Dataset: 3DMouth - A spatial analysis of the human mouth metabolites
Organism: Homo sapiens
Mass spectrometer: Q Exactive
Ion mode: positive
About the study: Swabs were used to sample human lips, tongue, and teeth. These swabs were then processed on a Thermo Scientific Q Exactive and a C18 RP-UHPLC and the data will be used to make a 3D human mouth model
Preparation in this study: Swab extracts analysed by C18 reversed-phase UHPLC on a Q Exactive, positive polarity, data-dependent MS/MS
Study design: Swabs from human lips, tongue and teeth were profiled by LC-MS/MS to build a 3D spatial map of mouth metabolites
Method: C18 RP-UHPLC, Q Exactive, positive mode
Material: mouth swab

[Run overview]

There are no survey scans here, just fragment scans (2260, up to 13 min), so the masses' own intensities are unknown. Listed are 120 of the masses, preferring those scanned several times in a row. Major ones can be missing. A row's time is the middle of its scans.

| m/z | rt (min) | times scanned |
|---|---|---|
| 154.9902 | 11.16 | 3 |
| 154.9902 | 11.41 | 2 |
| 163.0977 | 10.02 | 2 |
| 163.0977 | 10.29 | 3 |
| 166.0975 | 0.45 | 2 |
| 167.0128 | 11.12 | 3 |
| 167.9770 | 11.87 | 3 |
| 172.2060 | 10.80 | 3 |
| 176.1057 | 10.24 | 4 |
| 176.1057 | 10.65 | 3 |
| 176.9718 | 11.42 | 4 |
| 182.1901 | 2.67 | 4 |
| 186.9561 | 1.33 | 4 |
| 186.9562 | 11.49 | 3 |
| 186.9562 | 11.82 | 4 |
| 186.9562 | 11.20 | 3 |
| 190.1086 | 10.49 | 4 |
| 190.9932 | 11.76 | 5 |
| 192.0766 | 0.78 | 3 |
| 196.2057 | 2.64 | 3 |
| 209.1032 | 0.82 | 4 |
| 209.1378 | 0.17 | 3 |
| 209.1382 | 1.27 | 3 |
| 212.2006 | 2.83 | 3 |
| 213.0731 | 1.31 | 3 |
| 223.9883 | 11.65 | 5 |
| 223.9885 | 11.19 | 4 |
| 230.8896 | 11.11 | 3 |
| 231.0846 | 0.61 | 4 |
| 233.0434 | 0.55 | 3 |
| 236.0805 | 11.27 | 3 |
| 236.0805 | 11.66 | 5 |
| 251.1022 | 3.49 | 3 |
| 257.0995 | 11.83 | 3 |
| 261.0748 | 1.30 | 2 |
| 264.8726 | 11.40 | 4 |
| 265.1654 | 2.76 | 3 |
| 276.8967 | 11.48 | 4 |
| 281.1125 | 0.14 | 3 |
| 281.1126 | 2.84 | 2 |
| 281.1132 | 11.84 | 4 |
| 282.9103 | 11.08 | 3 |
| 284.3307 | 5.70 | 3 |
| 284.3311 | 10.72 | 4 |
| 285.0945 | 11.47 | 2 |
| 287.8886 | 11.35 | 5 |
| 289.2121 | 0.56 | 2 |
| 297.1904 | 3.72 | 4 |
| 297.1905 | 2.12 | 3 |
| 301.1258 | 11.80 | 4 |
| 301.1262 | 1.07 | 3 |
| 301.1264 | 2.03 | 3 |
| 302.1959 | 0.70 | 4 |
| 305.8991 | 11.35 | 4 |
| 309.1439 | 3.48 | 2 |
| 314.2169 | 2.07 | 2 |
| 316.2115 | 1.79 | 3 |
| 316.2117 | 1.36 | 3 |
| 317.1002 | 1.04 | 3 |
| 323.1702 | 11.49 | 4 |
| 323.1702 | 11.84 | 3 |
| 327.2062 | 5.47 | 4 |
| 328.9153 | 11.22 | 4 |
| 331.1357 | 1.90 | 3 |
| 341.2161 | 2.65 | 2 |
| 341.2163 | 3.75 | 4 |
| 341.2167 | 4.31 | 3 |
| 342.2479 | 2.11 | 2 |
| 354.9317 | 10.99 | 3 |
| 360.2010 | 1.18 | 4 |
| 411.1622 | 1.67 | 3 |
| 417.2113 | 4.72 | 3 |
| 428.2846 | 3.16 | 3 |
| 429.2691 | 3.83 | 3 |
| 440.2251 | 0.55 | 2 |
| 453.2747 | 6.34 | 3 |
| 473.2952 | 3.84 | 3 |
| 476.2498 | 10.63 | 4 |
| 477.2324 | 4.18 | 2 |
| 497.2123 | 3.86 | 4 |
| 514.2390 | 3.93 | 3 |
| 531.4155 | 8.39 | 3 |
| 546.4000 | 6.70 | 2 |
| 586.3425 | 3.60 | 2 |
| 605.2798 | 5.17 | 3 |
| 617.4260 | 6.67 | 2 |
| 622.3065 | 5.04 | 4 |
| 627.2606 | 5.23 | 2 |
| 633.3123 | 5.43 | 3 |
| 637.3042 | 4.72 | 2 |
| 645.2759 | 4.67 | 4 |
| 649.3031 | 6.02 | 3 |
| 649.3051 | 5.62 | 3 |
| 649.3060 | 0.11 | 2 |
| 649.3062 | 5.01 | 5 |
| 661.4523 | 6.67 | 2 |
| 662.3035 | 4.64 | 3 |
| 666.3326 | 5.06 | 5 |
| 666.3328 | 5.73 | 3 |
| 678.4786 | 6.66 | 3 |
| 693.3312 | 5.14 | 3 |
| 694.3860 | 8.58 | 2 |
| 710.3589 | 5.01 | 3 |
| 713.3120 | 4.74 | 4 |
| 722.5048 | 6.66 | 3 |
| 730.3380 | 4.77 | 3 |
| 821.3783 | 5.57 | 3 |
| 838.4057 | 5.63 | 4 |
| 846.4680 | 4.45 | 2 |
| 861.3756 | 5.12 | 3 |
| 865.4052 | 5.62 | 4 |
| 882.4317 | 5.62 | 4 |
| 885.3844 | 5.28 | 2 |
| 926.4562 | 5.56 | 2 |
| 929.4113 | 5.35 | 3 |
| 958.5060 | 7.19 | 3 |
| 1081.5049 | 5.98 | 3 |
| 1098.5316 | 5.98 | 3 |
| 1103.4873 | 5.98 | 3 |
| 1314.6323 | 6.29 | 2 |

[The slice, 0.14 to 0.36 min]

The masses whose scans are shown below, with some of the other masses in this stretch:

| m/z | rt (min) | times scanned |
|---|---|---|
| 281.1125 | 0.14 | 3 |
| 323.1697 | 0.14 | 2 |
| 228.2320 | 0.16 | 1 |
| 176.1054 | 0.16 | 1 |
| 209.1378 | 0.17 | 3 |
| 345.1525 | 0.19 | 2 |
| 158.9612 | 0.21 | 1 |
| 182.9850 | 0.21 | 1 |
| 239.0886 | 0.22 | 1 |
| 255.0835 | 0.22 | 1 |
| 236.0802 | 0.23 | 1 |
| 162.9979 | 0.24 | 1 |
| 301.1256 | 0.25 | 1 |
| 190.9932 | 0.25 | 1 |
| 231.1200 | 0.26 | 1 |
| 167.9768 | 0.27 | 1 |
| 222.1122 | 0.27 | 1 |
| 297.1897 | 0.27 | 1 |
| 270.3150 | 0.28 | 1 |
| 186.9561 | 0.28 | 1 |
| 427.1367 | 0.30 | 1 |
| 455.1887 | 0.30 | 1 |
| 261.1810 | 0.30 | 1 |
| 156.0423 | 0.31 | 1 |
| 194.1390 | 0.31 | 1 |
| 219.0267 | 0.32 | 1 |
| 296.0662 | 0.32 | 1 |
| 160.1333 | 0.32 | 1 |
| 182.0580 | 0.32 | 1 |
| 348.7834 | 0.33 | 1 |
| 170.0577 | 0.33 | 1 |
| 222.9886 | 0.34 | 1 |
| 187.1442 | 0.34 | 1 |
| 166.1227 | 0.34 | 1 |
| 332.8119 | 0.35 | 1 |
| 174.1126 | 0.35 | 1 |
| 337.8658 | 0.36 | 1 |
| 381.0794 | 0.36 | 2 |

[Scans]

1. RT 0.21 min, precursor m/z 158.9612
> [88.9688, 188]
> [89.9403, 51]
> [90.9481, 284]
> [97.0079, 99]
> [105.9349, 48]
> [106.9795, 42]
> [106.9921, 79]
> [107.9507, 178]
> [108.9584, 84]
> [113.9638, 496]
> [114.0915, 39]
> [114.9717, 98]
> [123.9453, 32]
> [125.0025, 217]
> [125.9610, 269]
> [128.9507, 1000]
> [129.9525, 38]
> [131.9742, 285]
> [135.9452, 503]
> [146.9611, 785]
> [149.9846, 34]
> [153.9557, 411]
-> Reads as inorganic or metal-containing ion.

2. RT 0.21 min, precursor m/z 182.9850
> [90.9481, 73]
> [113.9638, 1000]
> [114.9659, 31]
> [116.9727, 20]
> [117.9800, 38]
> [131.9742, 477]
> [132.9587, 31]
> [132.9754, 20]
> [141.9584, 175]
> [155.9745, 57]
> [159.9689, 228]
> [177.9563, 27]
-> Reads as inorganic or metal-containing ion.

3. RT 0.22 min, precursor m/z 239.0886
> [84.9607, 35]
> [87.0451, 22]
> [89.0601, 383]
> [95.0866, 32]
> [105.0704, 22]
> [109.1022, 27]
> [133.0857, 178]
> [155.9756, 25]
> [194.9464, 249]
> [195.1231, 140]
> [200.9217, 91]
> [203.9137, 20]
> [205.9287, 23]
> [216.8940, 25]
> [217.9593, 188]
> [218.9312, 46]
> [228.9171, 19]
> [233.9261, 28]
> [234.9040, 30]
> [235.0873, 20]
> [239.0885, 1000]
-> Composition C10H16NaO5+; not identified further. Another ion of the same compound would help confirm this.

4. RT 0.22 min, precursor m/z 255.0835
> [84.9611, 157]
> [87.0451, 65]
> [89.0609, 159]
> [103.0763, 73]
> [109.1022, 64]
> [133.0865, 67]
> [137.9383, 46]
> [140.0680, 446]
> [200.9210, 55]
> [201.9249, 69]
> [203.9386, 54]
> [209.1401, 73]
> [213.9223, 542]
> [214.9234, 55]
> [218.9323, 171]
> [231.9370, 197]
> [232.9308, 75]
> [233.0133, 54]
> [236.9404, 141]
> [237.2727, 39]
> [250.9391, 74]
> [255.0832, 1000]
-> Ion formula probably C10H16NaO6+. Another ion of the same compound would help confirm this. Some main peaks are unassigned, so the spectrum may be mixed.

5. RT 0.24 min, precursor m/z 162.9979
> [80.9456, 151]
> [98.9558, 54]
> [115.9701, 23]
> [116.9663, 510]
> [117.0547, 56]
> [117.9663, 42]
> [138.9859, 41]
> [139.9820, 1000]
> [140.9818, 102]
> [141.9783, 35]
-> Reads as inorganic or metal-containing ion.

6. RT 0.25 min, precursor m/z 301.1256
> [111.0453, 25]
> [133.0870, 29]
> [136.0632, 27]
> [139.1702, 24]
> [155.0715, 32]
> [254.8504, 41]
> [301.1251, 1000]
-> Ion formula probably C12H22NaO7+. A better scan would help confirm this.

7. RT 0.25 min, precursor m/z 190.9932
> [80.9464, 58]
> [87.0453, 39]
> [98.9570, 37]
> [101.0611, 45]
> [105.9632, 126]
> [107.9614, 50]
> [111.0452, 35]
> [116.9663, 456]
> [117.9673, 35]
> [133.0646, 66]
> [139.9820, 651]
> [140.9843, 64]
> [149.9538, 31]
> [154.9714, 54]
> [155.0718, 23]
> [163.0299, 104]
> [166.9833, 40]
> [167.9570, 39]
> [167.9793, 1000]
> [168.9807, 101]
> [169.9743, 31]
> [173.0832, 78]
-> Reads as inorganic or metal-containing ion.

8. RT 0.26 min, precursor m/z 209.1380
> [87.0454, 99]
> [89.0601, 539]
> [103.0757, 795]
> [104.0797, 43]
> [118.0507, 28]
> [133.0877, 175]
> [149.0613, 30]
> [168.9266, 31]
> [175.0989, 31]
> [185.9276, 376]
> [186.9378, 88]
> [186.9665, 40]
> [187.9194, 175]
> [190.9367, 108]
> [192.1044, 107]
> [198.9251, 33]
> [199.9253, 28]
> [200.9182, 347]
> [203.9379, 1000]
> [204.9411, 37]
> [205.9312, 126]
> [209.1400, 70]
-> Composition C9H21O5+; not identified further. Some main peaks are unassigned, so the spectrum may be mixed.

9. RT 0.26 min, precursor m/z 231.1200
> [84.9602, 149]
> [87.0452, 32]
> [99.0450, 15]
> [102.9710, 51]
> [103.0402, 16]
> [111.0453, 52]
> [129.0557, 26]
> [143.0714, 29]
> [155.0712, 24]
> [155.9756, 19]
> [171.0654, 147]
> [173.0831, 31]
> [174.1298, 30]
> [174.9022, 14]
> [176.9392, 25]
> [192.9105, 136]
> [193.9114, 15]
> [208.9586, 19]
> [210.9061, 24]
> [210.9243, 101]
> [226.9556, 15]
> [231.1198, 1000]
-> Ion formula probably C9H20NaO5+. A better scan would help confirm this.

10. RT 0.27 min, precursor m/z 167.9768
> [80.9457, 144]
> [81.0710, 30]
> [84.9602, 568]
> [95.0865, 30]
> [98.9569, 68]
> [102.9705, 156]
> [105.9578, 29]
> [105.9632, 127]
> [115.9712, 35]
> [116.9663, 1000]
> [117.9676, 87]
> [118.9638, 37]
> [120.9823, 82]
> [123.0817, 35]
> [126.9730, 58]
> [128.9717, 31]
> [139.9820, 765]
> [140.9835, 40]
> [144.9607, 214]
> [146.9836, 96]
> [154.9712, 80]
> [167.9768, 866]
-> Reads as inorganic or metal-containing ion.

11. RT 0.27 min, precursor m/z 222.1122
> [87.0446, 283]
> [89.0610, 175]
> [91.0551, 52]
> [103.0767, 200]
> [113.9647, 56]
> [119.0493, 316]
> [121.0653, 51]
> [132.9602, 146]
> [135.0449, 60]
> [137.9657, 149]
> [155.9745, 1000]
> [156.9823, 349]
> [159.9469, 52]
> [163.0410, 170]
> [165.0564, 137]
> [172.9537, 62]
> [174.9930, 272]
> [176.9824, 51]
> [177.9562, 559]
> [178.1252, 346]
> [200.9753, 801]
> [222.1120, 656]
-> Composition C12H16NO3+; not identified further. A better scan would help confirm this. Some main peaks are unassigned, so the spectrum may be mixed.

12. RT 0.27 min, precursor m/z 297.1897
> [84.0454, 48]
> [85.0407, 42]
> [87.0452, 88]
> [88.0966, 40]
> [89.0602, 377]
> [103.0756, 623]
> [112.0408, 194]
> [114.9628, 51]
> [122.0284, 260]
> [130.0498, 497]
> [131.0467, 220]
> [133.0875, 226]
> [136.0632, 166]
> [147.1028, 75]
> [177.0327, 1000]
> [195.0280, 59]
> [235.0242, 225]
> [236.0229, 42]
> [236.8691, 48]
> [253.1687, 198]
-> C13H29O7+; most likely C13H28O7 as [M+H]+. No structure assigned. Some main peaks are unassigned, so the spectrum may be mixed.

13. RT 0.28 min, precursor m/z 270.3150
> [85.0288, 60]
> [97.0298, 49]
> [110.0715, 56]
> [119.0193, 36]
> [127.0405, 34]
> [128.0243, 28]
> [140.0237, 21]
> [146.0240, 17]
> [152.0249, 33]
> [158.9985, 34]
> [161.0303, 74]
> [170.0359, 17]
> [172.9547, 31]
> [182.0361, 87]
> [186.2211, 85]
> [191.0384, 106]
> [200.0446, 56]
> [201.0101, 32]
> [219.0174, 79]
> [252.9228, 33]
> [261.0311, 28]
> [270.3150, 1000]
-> Ion formula probably C18H40N+.

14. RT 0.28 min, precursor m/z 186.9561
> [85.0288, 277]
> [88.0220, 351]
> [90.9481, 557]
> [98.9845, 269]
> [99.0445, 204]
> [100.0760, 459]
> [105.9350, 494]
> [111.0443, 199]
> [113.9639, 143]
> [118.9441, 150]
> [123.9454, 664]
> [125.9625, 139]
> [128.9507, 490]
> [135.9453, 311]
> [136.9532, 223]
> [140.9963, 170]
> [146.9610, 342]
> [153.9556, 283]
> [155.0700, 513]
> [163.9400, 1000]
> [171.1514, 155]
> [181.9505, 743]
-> Reads as inorganic or metal-containing ion.

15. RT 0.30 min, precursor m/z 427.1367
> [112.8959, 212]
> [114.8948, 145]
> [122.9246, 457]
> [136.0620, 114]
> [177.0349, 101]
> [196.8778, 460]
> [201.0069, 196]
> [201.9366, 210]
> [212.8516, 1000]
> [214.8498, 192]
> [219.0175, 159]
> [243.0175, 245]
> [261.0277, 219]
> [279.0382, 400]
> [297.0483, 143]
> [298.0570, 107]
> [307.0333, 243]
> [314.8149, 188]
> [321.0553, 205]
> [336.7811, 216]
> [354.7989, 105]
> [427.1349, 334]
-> Ion formula probably C18H28KO9+. Another ion of the same compound would help confirm this. Some main peaks are unassigned, so the spectrum may be mixed.

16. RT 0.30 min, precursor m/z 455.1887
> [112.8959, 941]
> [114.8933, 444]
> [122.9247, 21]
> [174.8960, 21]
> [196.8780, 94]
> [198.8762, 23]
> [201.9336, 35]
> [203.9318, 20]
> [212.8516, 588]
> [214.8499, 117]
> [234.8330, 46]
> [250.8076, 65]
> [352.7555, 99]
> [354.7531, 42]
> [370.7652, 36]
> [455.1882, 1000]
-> Composition C20H32NaO10+; not identified further. Another ion of the same compound would help confirm this. Some main peaks are unassigned, so the spectrum may be mixed.

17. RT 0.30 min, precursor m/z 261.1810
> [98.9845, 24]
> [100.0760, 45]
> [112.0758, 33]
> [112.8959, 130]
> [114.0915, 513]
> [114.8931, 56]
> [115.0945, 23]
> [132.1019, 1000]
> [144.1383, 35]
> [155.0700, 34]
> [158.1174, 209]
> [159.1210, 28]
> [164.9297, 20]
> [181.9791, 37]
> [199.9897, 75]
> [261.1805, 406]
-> Ion formula probably C12H25N2O4+.
Peaks:
m/z 261.1805 C12H25N2O4+ (precursor)
m/z 158.1174 C8H16NO2+
m/z 132.1019 C6H14NO2+
m/z 114.0915 C6H12NO+
m/z 100.0760 C5H10NO+

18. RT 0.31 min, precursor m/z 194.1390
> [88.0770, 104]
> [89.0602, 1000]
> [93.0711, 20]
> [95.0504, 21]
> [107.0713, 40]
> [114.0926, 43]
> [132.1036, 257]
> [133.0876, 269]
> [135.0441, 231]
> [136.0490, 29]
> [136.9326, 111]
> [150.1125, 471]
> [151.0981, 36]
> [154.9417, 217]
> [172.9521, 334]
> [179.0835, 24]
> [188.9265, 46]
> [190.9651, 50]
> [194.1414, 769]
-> Small ions: 150.1125 C6H16NO3+, 89.0602 C4H9O2+, 88.0770 C4H10NO+.

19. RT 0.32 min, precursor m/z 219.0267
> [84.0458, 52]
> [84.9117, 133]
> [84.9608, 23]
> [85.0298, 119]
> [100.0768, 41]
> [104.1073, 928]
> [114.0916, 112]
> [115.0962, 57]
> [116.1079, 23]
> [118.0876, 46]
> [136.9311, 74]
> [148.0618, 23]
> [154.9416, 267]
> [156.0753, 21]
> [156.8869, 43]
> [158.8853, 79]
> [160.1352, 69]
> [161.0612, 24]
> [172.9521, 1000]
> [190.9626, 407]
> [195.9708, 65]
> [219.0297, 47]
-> Small ions: 85.0298 C4H5O2+.

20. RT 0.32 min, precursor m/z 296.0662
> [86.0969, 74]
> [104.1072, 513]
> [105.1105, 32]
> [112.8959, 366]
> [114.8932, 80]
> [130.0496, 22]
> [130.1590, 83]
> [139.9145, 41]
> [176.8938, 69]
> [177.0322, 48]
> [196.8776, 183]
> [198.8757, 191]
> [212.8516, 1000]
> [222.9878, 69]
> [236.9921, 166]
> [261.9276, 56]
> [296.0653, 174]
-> Ion formula probably C8H20KNO6P+. Some main peaks are unassigned, so the spectrum may be mixed.

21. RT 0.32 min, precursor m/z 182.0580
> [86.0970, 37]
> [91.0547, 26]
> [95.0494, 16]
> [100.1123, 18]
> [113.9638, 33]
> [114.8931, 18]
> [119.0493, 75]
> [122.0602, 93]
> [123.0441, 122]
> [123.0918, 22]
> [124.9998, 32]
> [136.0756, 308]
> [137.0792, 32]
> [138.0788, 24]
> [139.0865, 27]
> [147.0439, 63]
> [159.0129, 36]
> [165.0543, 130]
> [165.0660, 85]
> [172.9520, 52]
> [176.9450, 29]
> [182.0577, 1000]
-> Ion formula probably C10H9NNaO+. Another ion of the same compound would help confirm this.

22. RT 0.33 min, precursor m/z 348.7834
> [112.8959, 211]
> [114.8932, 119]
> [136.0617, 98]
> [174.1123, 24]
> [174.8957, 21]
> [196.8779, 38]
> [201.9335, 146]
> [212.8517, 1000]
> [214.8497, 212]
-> Reads as inorganic or metal-containing ion.

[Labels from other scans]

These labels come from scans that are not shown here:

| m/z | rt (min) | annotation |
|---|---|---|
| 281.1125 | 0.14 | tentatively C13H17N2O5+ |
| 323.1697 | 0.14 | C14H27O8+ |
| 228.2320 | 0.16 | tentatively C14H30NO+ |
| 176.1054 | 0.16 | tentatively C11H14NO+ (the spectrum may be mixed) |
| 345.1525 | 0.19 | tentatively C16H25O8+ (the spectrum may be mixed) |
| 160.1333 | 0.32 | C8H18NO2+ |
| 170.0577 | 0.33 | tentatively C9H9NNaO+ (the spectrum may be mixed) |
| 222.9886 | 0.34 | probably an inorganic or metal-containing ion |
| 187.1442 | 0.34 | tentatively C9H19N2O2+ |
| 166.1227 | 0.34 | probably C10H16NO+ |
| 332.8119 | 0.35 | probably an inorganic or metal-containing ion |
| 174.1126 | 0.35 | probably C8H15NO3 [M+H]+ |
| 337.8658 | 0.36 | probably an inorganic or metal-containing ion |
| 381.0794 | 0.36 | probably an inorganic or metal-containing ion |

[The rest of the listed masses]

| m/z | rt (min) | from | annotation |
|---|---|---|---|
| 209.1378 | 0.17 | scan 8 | probably C9H21O5+ (the spectrum may be mixed) |
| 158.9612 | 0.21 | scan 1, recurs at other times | probably an inorganic or metal-containing ion (perhaps background, or a peak's tail) |
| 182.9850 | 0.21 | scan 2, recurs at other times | probably an inorganic or metal-containing ion (perhaps background, or a peak's tail) |
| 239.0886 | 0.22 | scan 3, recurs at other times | probably C10H16NaO5+ (perhaps background, or a peak's tail) |
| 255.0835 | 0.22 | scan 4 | tentatively C10H16NaO6+ (the spectrum may be mixed) |
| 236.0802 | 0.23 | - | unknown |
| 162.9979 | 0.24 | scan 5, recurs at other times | probably an inorganic or metal-containing ion (perhaps background, or a peak's tail) |
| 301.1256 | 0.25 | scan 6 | tentatively C12H22NaO7+ |
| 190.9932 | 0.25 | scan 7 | probably an inorganic or metal-containing ion |
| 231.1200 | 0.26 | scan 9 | tentatively C9H20NaO5+ |
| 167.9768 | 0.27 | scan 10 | probably an inorganic or metal-containing ion |
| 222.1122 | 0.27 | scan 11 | probably C12H16NO3+ (the spectrum may be mixed) |
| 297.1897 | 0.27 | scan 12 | probably C13H28O7 [M+H]+ (the spectrum may be mixed) |
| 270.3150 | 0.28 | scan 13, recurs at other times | tentatively C18H40N+ (perhaps background, or a peak's tail) |
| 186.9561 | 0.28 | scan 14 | probably an inorganic or metal-containing ion |
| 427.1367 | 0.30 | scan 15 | tentatively C18H28KO9+ (the spectrum may be mixed) |
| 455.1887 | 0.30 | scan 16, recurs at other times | probably C20H32NaO10+ (the spectrum may be mixed) (perhaps background, or a peak's tail) |
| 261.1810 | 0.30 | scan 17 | tentatively C12H25N2O4+ |
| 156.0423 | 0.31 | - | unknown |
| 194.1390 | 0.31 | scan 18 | unknown |
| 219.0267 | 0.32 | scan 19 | unknown |
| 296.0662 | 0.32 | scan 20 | tentatively C8H20KNO6P+ (the spectrum may be mixed) |
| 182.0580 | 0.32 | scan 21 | tentatively C10H9NNaO+ |
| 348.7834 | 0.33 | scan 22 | probably an inorganic or metal-containing ion |